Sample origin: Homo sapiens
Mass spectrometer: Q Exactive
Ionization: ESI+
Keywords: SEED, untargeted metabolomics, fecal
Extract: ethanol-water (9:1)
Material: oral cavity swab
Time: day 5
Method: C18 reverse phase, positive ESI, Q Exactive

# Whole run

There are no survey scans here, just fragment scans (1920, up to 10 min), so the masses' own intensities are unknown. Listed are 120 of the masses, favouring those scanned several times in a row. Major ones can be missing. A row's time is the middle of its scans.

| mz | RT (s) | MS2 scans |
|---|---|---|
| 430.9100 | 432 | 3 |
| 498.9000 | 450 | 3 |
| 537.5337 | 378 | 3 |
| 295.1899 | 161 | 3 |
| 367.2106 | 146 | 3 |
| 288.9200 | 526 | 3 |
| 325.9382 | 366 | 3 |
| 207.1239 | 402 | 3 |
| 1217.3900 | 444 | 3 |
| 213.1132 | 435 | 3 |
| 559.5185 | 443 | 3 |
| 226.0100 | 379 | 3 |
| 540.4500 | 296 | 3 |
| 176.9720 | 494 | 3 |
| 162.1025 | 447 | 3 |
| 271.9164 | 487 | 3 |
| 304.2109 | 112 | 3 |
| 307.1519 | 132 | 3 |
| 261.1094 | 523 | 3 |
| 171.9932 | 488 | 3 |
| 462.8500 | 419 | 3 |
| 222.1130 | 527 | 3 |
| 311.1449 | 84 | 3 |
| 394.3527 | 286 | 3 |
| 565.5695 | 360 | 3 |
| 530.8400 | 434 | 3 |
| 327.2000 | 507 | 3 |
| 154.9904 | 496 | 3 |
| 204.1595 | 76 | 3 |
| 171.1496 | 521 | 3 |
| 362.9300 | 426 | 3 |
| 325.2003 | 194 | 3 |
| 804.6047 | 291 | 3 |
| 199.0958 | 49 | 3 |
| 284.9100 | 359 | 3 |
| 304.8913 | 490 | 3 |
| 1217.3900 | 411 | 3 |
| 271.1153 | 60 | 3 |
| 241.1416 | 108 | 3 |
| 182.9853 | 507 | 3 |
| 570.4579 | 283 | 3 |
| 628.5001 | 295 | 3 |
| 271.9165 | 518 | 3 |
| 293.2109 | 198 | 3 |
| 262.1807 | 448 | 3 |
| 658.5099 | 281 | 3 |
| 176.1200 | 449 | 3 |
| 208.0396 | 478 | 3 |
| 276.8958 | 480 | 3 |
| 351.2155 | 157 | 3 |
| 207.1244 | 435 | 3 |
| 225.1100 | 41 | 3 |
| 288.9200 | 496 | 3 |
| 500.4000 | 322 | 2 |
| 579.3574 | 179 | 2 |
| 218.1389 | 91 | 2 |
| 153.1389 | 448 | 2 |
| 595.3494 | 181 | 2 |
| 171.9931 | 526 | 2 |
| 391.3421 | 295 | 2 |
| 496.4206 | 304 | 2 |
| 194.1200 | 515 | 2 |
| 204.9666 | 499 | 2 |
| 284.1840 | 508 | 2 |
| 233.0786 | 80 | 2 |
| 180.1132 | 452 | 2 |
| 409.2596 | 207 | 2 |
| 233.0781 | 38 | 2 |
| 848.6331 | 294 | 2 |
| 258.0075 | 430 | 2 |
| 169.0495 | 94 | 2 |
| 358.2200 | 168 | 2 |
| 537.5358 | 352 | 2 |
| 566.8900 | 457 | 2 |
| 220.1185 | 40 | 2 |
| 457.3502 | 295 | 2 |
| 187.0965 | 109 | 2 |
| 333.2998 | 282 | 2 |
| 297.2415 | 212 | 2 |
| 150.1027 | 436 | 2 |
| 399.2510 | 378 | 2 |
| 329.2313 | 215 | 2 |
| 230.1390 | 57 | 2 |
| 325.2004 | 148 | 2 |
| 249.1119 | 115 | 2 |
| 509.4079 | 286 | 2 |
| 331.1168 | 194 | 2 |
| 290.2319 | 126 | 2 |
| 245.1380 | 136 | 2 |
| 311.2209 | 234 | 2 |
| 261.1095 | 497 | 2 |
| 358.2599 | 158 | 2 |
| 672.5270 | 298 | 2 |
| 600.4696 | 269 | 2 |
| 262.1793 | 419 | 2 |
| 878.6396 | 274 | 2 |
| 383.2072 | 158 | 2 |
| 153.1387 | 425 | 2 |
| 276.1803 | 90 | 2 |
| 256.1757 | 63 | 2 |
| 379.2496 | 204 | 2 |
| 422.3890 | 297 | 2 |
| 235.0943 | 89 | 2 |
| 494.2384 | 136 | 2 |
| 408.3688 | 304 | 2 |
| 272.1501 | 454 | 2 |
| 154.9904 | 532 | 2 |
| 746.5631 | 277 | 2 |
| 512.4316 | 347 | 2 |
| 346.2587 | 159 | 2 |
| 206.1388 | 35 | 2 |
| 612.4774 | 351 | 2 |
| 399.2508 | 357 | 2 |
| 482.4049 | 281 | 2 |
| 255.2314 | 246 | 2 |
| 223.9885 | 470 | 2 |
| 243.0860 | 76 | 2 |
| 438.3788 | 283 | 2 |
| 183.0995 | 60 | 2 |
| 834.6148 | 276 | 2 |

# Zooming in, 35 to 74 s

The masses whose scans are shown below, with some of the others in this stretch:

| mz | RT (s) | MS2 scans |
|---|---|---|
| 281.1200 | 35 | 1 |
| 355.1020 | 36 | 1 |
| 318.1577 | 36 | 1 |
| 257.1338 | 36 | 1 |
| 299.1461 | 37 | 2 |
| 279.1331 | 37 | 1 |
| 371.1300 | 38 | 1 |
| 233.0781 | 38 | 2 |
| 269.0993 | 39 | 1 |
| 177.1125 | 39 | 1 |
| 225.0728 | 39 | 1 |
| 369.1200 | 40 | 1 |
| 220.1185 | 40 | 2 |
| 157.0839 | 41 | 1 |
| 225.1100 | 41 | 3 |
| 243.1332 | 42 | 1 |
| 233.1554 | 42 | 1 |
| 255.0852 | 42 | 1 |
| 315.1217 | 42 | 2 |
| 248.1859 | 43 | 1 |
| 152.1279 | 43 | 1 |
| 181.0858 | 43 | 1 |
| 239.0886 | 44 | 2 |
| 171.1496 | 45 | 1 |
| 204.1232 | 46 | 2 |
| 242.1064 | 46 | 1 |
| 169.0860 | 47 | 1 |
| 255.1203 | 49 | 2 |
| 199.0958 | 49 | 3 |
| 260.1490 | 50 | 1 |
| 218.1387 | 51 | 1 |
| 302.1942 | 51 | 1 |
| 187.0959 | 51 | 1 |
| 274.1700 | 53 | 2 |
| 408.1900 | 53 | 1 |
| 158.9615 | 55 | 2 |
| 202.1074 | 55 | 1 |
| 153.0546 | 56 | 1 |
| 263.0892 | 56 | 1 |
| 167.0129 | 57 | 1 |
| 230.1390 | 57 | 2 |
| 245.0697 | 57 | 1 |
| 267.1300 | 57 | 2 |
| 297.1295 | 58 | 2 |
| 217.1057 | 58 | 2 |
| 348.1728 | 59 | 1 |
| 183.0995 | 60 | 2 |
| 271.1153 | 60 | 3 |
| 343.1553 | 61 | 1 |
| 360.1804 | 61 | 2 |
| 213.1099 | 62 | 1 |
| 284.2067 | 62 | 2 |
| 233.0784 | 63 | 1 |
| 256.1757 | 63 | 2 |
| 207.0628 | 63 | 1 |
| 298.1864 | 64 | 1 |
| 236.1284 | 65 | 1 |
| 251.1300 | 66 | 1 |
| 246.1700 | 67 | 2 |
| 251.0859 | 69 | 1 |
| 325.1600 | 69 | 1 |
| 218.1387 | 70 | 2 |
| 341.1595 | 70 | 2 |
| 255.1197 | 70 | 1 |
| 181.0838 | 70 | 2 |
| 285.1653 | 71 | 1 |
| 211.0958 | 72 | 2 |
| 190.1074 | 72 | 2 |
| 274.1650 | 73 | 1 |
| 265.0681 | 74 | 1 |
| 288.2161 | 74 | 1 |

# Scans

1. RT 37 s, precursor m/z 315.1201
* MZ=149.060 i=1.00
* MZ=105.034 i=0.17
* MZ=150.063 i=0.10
Tentatively Diethylene glycol dibenzoate, O=C(OCCOCCOC(=O)c1ccccc1)c1ccccc1 (C18H18O5, [M+H]+). A better scan would help confirm this. (p = 0.51).
Assigned peaks: 105.034 = C7H5O+ | 149.060 = C9H9O2+
Ranked candidates for C18H18O5 [M+H]+: Diethylene glycol dibenzoate, O=C(OCCOCCOC(=O)c1ccccc1)c1ccccc1 51% | none of these 49%

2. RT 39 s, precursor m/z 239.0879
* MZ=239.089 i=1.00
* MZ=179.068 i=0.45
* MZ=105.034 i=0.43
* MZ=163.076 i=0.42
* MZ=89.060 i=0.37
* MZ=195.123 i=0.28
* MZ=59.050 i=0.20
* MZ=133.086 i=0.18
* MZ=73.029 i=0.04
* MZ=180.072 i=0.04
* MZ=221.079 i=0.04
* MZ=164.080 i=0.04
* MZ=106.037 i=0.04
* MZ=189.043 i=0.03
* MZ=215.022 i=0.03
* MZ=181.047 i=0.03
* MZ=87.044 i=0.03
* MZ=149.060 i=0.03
Ion formula probably C10H16NaO5+. A better scan would help confirm this. (p = 0.60).
Assigned peaks: 59.050 = C3H7O+ | 73.029 = C3H5O2+ | 87.044 = C4H7O2+ | 89.060 = C4H9O2+ | 105.034 = C7H5O+ | 133.086 = C6H13O3+ | 149.060 = C9H9O2+ | 163.076 = C10H11O2+ | 179.068 = C8H12NaO3+ | 181.047 = C7H10NaO4+ | 221.079 = C10H14NaO4+ | 239.089 = C10H16NaO5+ (precursor)

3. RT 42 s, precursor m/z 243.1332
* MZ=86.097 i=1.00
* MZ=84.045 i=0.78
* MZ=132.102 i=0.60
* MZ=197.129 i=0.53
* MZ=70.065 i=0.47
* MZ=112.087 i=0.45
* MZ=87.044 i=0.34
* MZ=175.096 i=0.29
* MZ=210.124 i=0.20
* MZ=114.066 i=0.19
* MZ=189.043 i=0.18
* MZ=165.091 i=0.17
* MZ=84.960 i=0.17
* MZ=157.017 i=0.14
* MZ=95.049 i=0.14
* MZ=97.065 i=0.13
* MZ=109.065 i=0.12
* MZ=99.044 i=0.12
Ion C11H19N2O4+, likely [M+H]+ of C11H18N2O4; structure open. (p = 0.91).
Assigned peaks: 70.065 = C4H8N+ | 84.045 = C4H6NO+ | 86.097 = C5H12N+ | 87.044 = C4H7O2+ | 95.049 = C6H7O+ | 97.065 = C6H9O+ | 99.044 = C5H7O2+ | 109.065 = C7H9O+ | 132.102 = C6H14NO2+ | 165.091 = C10H13O2+ | 175.096 = C8H15O4+ | 197.129 = C10H17N2O2+
Ranked candidates for C11H18N2O4 [M+H]+: Pyroglutamylleucine, CC(C)CC(NC(=O)C1CCC(=O)N1)C(=O)O 16% | PyroglutamylIsoleucine, CCC(C)C(NC(=O)C1CCC(=O)N1)C(=O)O 4% | none of these 80%

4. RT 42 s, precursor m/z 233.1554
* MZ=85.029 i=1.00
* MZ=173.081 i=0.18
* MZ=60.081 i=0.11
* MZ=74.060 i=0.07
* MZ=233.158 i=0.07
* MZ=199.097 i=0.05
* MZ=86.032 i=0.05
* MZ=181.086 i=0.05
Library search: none. Formula: undetermined. Fragments with one fitting formula: 85.029 C4H5O2+.

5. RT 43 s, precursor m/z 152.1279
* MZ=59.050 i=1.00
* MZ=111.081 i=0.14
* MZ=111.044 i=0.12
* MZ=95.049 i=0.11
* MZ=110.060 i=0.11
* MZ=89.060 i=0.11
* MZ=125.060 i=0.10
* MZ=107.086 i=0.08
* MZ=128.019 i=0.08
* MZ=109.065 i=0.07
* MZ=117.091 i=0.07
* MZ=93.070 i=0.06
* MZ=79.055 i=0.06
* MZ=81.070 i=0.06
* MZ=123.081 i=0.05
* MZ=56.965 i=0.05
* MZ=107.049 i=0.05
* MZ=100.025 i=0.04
Ion C6H18NO3+, likely [M+NH4]+ of C6H14O3; structure open. (p = 0.98). Likely class: Organooxygen compounds.
Assigned peaks: 59.050 = C3H7O+ | 81.070 = C6H9+ | 89.060 = C4H9O2+ | 117.091 = C6H13O2+

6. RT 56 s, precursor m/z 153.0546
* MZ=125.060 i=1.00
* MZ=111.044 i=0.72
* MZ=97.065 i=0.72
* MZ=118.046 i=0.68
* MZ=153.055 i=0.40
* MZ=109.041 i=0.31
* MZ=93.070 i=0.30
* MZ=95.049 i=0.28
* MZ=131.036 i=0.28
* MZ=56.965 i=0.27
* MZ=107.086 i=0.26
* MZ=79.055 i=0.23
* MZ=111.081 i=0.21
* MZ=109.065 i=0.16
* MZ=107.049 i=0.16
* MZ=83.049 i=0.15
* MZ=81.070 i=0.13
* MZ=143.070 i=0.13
The ion is C8H9O3+. (p = 1.00).
Assigned peaks: 79.055 = C6H7+ | 81.070 = C6H9+ | 83.049 = C5H7O+ | 95.049 = C6H7O+ | 97.065 = C6H9O+ | 107.049 = C7H7O+ | 109.065 = C7H9O+ | 111.044 = C6H7O2+ | 125.060 = C7H9O2+ | 153.055 = C8H9O3+ (precursor)

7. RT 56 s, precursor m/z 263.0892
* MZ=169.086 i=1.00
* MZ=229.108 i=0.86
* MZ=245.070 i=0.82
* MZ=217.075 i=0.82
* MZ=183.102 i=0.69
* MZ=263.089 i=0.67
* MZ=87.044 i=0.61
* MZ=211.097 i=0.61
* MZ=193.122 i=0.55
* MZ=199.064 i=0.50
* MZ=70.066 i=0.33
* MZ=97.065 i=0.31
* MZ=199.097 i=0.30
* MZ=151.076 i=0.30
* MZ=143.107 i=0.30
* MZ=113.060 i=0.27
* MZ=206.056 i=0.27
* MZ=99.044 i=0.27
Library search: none. Formula: undetermined. Fragments with one fitting formula: 87.044 C4H7O2+, 70.066 C4H8N+.

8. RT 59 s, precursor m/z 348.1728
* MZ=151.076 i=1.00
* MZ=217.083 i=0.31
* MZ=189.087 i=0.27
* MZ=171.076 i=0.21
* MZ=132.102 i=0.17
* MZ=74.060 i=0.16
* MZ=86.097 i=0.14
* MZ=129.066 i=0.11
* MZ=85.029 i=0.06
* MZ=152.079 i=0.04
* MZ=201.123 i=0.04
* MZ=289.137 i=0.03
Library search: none. Formula: undetermined. Fragments with one fitting formula: 86.097 C5H12N+, 85.029 C4H5O2+, 74.060 C3H8NO+.

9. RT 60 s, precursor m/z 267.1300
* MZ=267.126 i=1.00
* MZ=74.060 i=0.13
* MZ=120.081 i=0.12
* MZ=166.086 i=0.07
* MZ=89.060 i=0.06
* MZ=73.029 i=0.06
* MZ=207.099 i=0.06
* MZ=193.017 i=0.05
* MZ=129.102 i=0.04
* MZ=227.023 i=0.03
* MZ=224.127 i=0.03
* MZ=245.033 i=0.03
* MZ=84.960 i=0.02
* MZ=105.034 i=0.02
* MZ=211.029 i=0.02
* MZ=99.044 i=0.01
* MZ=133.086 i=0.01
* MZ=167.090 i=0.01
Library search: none. Formula: undetermined. Fragments with one fitting formula: 89.060 C4H9O2+, 74.060 C3H8NO+, 73.029 C3H5O2+.

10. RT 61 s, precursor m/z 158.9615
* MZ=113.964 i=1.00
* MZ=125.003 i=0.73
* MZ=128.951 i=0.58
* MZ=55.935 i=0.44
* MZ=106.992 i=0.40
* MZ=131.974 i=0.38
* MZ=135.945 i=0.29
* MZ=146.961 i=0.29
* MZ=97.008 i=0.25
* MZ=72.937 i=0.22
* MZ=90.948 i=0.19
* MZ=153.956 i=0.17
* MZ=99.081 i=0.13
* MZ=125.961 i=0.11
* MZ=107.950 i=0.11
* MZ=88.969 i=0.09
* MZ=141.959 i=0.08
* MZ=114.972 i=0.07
Likely salt cluster ion. (p = 0.80)

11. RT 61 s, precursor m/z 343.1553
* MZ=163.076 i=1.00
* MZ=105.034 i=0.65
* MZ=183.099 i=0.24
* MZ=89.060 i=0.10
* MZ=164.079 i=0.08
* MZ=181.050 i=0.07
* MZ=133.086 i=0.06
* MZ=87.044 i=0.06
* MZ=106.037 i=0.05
Tentatively Di(propylene glycol) dibenzoate, CC(COCC(C)OC(=O)c1ccccc1)OC(=O)c1ccccc1 (C20H22O5, [M+H]+). (p = 0.59). Likely class: Benzene and substituted derivatives.
Assigned peaks: 87.044 = C4H7O2+ | 105.034 = C7H5O+ | 163.076 = C10H11O2+ | 181.050 = C9H9O4+
Ranked candidates for C20H22O5 [M+H]+: Di(propylene glycol) dibenzoate, CC(COCC(C)OC(=O)c1ccccc1)OC(=O)c1ccccc1 59% | 2-(2-benzoyloxypropoxy)propyl benzoate, CC(COC(=O)c1ccccc1)OCC(C)OC(=O)c1ccccc1 11% | 3-(3-benzoyloxypropoxy)propyl benzoate, O=C(OCCCOCCCOC(=O)c1ccccc1)c1ccccc1 10% | 2-(1-benzoyloxypropan-2-yloxy)propyl benzoate, CC(COC(=O)c1ccccc1)OC(C)COC(=O)c1ccccc1 9% | none of these 11%

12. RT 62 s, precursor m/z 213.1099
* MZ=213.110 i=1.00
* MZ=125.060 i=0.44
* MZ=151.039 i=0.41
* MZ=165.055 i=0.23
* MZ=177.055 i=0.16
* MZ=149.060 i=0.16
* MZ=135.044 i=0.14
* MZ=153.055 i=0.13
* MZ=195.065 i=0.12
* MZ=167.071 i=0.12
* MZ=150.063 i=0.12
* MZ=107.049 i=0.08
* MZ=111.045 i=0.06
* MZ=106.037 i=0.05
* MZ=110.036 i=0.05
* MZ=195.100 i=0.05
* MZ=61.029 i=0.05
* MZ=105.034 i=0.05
Ion formula probably C9H18NaO4+. This spectrum alone may not be enough to confirm it. Much of the strong signal is not assigned to this ion.

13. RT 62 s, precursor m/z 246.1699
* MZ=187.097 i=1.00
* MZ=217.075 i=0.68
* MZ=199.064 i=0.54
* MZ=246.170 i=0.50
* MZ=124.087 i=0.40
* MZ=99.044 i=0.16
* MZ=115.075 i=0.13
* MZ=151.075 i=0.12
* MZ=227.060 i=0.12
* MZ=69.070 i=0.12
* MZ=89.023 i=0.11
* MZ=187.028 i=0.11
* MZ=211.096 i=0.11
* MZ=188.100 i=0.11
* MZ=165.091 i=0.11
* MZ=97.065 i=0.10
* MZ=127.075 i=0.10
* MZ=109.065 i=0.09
Ion C12H24NO4+, likely [M]+ of C12H24NO4; structure open. (p = 0.76).
Assigned peaks: 69.070 = C5H9+ | 89.023 = C3H5O3+ | 97.065 = C6H9O+ | 99.044 = C5H7O2+ | 109.065 = C7H9O+ | 115.075 = C6H11O2+ | 127.075 = C7H11O2+ | 151.075 = C9H11O2+ | 165.091 = C10H13O2+ | 187.097 = C9H15O4+ | 246.170 = C12H24NO4+ (precursor)
Ranked candidates for C12H24NO4 [M]+: 2-(6-carboxyhexanoyloxy)ethyl-trimethylazanium, C[N+](C)(C)CCOC(=O)CCCCCC(=O)O (in silico) 12% | none of these 88%

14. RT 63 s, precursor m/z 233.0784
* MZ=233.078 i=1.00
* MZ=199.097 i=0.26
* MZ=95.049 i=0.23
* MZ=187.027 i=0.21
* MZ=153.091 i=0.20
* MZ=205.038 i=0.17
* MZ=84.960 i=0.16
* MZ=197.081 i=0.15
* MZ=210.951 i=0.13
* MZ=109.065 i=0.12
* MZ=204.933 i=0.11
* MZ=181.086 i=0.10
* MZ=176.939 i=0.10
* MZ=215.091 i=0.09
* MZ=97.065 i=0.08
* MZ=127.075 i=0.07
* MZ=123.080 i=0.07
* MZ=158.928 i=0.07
Ion formula probably C11H14NaO4+. A better scan would help confirm this. (p = 0.87).
Assigned peaks: 95.049 = C6H7O+ | 97.065 = C6H9O+ | 109.065 = C7H9O+ | 123.080 = C8H11O+ | 127.075 = C7H11O2+ | 153.091 = C9H13O2+ | 181.086 = C10H13O3+ | 197.081 = C10H13O4+ | 233.078 = C11H14NaO4+ (precursor)

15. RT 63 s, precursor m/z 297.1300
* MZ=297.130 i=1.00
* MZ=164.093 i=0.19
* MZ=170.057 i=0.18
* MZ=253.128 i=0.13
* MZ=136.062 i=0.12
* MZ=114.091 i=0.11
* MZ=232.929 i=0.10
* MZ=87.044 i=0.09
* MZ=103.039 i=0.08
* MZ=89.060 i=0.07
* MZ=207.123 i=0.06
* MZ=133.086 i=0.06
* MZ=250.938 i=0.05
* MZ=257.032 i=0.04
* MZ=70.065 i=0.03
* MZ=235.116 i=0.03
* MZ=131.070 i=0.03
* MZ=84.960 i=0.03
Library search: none. Formula: undetermined. Fragments with one fitting formula: 103.039 C4H7O3+, 89.060 C4H9O2+, 87.044 C4H7O2+, 70.065 C4H8N+.

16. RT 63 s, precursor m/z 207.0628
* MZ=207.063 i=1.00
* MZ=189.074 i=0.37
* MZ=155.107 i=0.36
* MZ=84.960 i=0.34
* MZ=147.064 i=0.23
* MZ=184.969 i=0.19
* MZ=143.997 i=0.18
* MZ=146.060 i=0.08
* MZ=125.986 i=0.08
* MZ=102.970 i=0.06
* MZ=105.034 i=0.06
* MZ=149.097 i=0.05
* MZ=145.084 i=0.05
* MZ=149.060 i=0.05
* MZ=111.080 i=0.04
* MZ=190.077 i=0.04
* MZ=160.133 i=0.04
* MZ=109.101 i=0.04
Ion formula probably C9H12NaO4+. Another ion of the same compound would help confirm this. Much of the strong signal is not assigned to this ion.

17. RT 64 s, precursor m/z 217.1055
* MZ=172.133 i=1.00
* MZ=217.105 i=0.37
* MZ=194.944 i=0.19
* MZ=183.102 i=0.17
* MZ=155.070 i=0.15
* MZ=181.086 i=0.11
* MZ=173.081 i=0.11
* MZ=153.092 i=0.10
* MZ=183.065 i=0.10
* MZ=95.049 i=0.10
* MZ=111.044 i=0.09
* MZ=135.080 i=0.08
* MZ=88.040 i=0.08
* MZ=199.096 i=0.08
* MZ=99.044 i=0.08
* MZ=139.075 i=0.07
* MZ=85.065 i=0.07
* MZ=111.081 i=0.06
Ion formula probably C10H17O5+. A better scan would help confirm this. Much of the strong signal is not assigned to this ion.

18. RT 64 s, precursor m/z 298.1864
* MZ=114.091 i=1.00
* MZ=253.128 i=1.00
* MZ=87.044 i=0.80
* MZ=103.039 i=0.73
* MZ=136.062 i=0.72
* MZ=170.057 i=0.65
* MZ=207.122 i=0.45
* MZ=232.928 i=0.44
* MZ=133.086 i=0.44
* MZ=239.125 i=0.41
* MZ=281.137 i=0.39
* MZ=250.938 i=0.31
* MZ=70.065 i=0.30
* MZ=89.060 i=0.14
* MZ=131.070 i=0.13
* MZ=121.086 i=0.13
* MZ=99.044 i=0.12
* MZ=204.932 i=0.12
Ion formula probably C12H28NO7+. A better scan would help confirm this. (p = 0.79).
Assigned peaks: 87.044 = C4H7O2+ | 89.060 = C4H9O2+ | 99.044 = C5H7O2+ | 103.039 = C4H7O3+ | 121.086 = C5H13O3+ | 131.070 = C6H11O3+ | 133.086 = C6H13O3+ | 207.122 = C9H19O5+ | 253.128 = C10H21O7+

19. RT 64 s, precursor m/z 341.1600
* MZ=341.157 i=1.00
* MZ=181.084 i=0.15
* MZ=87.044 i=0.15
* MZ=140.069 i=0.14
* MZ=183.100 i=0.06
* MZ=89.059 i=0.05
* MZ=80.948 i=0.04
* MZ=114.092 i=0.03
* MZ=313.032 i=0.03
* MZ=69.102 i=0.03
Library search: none. Ranked ion formulas (unconfirmed): C18H21N4O3+, score 0.42. Fragments with one fitting formula: 89.059 C4H9O2+, 87.044 C4H7O2+.

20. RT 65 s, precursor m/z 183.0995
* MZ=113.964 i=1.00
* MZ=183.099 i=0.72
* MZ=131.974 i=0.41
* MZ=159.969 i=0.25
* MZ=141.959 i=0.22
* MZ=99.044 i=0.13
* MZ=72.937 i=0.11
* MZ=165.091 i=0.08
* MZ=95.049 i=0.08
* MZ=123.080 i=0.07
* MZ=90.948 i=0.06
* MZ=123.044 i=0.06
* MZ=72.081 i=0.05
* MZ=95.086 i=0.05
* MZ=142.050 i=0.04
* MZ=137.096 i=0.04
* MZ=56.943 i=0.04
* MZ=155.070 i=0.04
The ion is C6H11N6O+. A better scan would help confirm this. Much of the strong signal is not assigned to this ion.

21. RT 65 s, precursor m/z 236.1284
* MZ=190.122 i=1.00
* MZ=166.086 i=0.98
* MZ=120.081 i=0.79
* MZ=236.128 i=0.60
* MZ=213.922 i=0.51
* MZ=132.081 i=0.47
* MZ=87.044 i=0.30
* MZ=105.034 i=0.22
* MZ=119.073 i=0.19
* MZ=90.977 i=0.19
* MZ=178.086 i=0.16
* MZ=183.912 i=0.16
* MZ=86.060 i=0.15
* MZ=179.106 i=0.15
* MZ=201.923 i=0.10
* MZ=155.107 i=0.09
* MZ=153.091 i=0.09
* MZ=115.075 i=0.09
Tentatively 2-(3-oxobutylamino)-3-phenylpropanoic acid, CC(=O)CCNC(Cc1ccccc1)C(=O)O (C13H17NO3, [M+H]+). (p = 0.59). Likely class: Carboxylic acids and derivatives.
Assigned peaks: 86.060 = C4H8NO+ | 87.044 = C4H7O2+ | 105.034 = C7H5O+ | 115.075 = C6H11O2+ | 120.081 = C8H10N+ | 132.081 = C9H10N+ | 153.091 = C9H13O2+ | 155.107 = C9H15O2+ | 166.086 = C9H12NO2+ | 178.086 = C10H12NO2+ | 179.106 = C11H15O2+ | 190.122 = C12H16NO+ | 236.128 = C13H18NO3+ (precursor)
Ranked candidates for C13H17NO3 [M+H]+: 2-(3-oxobutylamino)-3-phenylpropanoic acid, CC(=O)CCNC(Cc1ccccc1)C(=O)O 59% | none of these 41%

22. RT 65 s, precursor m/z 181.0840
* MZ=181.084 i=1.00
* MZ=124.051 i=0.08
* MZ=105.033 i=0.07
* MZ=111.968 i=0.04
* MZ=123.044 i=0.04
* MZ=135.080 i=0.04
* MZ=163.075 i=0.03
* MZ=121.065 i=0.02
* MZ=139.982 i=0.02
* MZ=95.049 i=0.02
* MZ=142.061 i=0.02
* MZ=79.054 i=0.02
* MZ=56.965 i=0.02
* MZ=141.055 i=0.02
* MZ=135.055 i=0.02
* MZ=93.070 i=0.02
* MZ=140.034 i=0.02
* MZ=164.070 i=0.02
Ion formula probably C8H14NaO3+. A better scan would help confirm this.

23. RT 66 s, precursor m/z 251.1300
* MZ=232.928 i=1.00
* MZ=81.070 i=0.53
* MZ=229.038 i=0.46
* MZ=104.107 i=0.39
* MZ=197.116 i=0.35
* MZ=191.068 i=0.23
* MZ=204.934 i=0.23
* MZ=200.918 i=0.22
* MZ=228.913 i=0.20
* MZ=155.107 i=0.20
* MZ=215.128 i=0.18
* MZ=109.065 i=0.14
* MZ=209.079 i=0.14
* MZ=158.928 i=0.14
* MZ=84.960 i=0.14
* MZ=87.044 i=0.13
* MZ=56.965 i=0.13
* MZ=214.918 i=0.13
Ion formula probably C14H19O4+. This spectrum alone may not be enough to confirm it.

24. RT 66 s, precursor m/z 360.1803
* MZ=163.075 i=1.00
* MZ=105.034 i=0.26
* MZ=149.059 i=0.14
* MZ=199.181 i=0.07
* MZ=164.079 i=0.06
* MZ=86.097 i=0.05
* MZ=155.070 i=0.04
Tentatively Di(propylene glycol) dibenzoate, CC(COCC(C)OC(=O)c1ccccc1)OC(=O)c1ccccc1 (C20H22O5, [M+NH4]+). (p = 0.62). Likely class: Benzene and substituted derivatives.
Assigned peaks: 105.034 = C7H5O+ | 149.059 = C9H9O2+ | 155.070 = C8H11O3+ | 163.075 = C10H11O2+
Ranked candidates for C20H22O5 [M+NH4]+: Di(propylene glycol) dibenzoate, CC(COCC(C)OC(=O)c1ccccc1)OC(=O)c1ccccc1 62% | 2-(2-benzoyloxypropoxy)propyl benzoate, CC(COC(=O)c1ccccc1)OCC(C)OC(=O)c1ccccc1 14% | 2-(1-benzoyloxypropan-2-yloxy)propyl benzoate, CC(COC(=O)c1ccccc1)OC(C)COC(=O)c1ccccc1 6% | 3-(3-benzoyloxypropoxy)propyl benzoate, O=C(OCCCOCCCOC(=O)c1ccccc1)c1ccccc1 4% | none of these 14%

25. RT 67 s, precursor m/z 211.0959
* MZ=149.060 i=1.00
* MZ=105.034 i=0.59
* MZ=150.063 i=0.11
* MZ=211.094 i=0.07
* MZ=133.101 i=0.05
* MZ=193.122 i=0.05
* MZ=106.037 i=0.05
[M+H]+ of C11H14O4; a weak lead is 2-(2-Hydroxyethoxy)ethyl benzoate, O=C(OCCOCCO)c1ccccc1 or something close to it. (p = 0.52). Likely class: Benzene and substituted derivatives.
Assigned peaks: 105.034 = C7H5O+ | 133.101 = C10H13+ | 149.060 = C9H9O2+ | 211.094 = C11H15O4+ (precursor)
Ranked candidates for C11H14O4 [M+H]+: 2-(2-Hydroxyethoxy)ethyl benzoate, O=C(OCCOCCO)c1ccccc1 44% | none of these 56%

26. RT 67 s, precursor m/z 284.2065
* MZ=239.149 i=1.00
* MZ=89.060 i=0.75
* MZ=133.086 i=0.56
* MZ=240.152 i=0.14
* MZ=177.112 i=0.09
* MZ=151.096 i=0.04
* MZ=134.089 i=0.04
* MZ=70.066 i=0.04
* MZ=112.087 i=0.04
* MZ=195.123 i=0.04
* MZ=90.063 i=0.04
Tentatively 3,6,9,12,15-Pentaoxaheptadecan-1-ol, CCOCCOCCOCCOCCOCCO (C12H26O6, [M+NH4]+). (p = 0.55). Likely class: Organooxygen compounds.
Assigned peaks: 89.060 = C4H9O2+ | 133.086 = C6H13O3+ | 151.096 = C6H15O4+ | 239.149 = C10H23O6+
Ranked candidates for C12H26O6 [M+NH4]+: 3,6,9,12,15-Pentaoxaheptadecan-1-ol, CCOCCOCCOCCOCCOCCO 55% | none of these 45%

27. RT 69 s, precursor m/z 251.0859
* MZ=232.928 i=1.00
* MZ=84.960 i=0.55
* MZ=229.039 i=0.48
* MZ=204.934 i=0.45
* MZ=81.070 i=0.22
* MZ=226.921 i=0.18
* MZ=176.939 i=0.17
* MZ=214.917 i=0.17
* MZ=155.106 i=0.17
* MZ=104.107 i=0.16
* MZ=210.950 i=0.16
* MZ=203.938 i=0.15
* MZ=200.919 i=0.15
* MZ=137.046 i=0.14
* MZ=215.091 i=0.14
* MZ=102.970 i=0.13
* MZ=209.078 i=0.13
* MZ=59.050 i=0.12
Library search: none. Formula: undetermined. Fragments with one fitting formula: 81.070 C6H9+, 59.050 C3H7O+.

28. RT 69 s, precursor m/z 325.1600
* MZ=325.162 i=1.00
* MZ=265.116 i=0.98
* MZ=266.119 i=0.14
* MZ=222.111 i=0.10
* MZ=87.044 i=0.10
Ion formula probably C15H26NaO6+. A better scan would help confirm this.

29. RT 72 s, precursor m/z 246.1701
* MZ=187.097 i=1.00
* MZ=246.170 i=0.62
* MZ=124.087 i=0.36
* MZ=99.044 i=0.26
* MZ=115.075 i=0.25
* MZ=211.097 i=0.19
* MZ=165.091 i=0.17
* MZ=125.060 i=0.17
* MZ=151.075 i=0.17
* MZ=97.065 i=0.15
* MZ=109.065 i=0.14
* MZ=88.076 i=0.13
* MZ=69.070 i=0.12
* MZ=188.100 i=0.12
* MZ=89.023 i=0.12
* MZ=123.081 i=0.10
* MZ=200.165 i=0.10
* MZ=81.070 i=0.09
Ion C12H24NO4+, likely [M]+ of C12H24NO4; structure open. (p = 0.71).
Assigned peaks: 69.070 = C5H9+ | 81.070 = C6H9+ | 88.076 = C4H10NO+ | 89.023 = C3H5O3+ | 97.065 = C6H9O+ | 99.044 = C5H7O2+ | 109.065 = C7H9O+ | 115.075 = C6H11O2+ | 123.081 = C8H11O+ | 125.060 = C7H9O2+ | 151.075 = C9H11O2+ | 165.091 = C10H13O2+ | 187.097 = C9H15O4+ | 200.165 = C11H22NO2+ | 246.170 = C12H24NO4+ (precursor)
Ranked candidates for C12H24NO4 [M]+: 2-(6-carboxyhexanoyloxy)ethyl-trimethylazanium, C[N+](C)(C)CCOC(=O)CCCCCC(=O)O (in silico) 12% | none of these 88%

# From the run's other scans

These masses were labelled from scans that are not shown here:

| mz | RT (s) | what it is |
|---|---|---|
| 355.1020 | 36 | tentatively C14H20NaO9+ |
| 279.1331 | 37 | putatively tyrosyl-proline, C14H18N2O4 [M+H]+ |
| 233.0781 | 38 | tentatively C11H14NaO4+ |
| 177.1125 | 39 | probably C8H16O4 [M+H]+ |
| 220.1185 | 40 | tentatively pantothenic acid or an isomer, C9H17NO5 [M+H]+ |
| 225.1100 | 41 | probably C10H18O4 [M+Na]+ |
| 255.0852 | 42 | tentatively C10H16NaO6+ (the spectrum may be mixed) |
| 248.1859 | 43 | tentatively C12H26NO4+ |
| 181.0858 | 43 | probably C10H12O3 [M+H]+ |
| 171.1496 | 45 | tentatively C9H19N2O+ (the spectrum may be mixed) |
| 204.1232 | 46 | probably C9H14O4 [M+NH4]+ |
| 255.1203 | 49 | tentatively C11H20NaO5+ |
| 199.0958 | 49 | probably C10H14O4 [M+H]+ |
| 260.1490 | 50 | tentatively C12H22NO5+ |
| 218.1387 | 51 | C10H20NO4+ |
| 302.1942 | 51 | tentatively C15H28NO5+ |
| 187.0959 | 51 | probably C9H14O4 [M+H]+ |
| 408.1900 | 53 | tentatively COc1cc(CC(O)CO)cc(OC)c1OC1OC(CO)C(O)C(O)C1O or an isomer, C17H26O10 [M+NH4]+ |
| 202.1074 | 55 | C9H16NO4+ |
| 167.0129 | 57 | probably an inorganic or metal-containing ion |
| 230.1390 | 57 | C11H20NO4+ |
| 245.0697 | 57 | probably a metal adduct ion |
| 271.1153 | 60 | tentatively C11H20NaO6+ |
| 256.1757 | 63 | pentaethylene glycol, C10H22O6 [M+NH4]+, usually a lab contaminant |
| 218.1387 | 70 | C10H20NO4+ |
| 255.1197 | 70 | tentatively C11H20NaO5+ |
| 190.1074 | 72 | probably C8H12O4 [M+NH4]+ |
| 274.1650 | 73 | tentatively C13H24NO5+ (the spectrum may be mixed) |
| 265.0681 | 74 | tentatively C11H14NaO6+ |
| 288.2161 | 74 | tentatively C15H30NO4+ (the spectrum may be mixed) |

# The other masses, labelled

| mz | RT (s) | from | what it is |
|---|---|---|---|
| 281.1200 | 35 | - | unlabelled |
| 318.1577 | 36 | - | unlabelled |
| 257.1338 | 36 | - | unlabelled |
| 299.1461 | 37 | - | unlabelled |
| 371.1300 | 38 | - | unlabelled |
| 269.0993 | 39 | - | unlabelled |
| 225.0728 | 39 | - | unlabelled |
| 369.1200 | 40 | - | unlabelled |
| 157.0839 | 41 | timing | probably [M+Na]+ of the molecule that gives 152.1279 (C6H14O3) |
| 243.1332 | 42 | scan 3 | probably C11H18N2O4 [M+H]+ |
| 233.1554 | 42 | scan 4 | unlabelled |
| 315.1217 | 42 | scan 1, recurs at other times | tentatively Diethylene glycol dibenzoate, C18H18O5 [M+H]+, usually a lab contaminant (perhaps background, or a peak's tail) |
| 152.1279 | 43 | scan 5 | probably C6H14O3 [M+NH4]+ |
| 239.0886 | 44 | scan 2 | tentatively C10H16NaO5+ |
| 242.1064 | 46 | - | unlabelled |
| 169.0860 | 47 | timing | probably [M+H-H2O]+ of the molecule that gives 187.0959 (C9H14O4) |
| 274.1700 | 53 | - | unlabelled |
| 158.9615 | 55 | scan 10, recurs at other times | probably a salt cluster ion (perhaps background, or a peak's tail) |
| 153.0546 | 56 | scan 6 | C8H9O3+ |
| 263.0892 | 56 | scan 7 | unlabelled |
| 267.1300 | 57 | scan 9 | unlabelled |
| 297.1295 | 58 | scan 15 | unlabelled |
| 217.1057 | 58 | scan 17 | tentatively C10H17O5+ (the spectrum may be mixed) |
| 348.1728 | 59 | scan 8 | unlabelled |
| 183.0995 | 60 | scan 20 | probably C6H11N6O+ (the spectrum may be mixed) |
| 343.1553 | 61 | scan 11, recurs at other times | tentatively Di(propylene glycol) dibenzoate, C20H22O5 [M+H]+, usually a lab contaminant (perhaps background, or a peak's tail) |
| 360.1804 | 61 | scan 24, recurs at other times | tentatively Di(propylene glycol) dibenzoate, C20H22O5 [M+NH4]+, usually a lab contaminant (perhaps background, or a peak's tail) |
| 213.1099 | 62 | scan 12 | tentatively C9H18NaO4+ (the spectrum may be mixed) |
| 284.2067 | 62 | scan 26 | tentatively 3,6,9,12,15-Pentaoxaheptadecan-1-ol, C12H26O6 [M+NH4]+, usually a lab contaminant |
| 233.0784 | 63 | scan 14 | tentatively C11H14NaO4+ |
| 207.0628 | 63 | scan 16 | tentatively C9H12NaO4+ (the spectrum may be mixed) |
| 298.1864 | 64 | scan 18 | tentatively C12H28NO7+ |
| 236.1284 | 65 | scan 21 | tentatively 2-(3-oxobutylamino)-3-phenylpropanoic acid, C13H17NO3 [M+H]+ |
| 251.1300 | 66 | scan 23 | tentatively C14H19O4+ |
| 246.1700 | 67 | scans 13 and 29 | probably C12H24NO4 [M]+ |
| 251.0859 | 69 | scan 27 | unlabelled |
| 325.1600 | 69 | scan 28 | tentatively C15H26NaO6+ |
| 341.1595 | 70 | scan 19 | unlabelled |
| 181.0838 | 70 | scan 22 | tentatively C8H14NaO3+ |
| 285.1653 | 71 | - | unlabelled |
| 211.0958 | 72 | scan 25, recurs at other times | tentatively 2-(2-Hydroxyethoxy)ethyl benzoate or an isomer, C11H14O4 [M+H]+, usually a lab contaminant (perhaps background, or a peak's tail) |

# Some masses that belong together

- At 43 s, 2 masses probably come from one molecule, C6H14O3: 152.1279 [M+NH4]+ and 157.0839 [M+Na]+.
- At 51 s, 2 masses probably come from one molecule, C9H14O4: 187.0959 [M+H]+ and 169.0860 [M+H-H2O]+.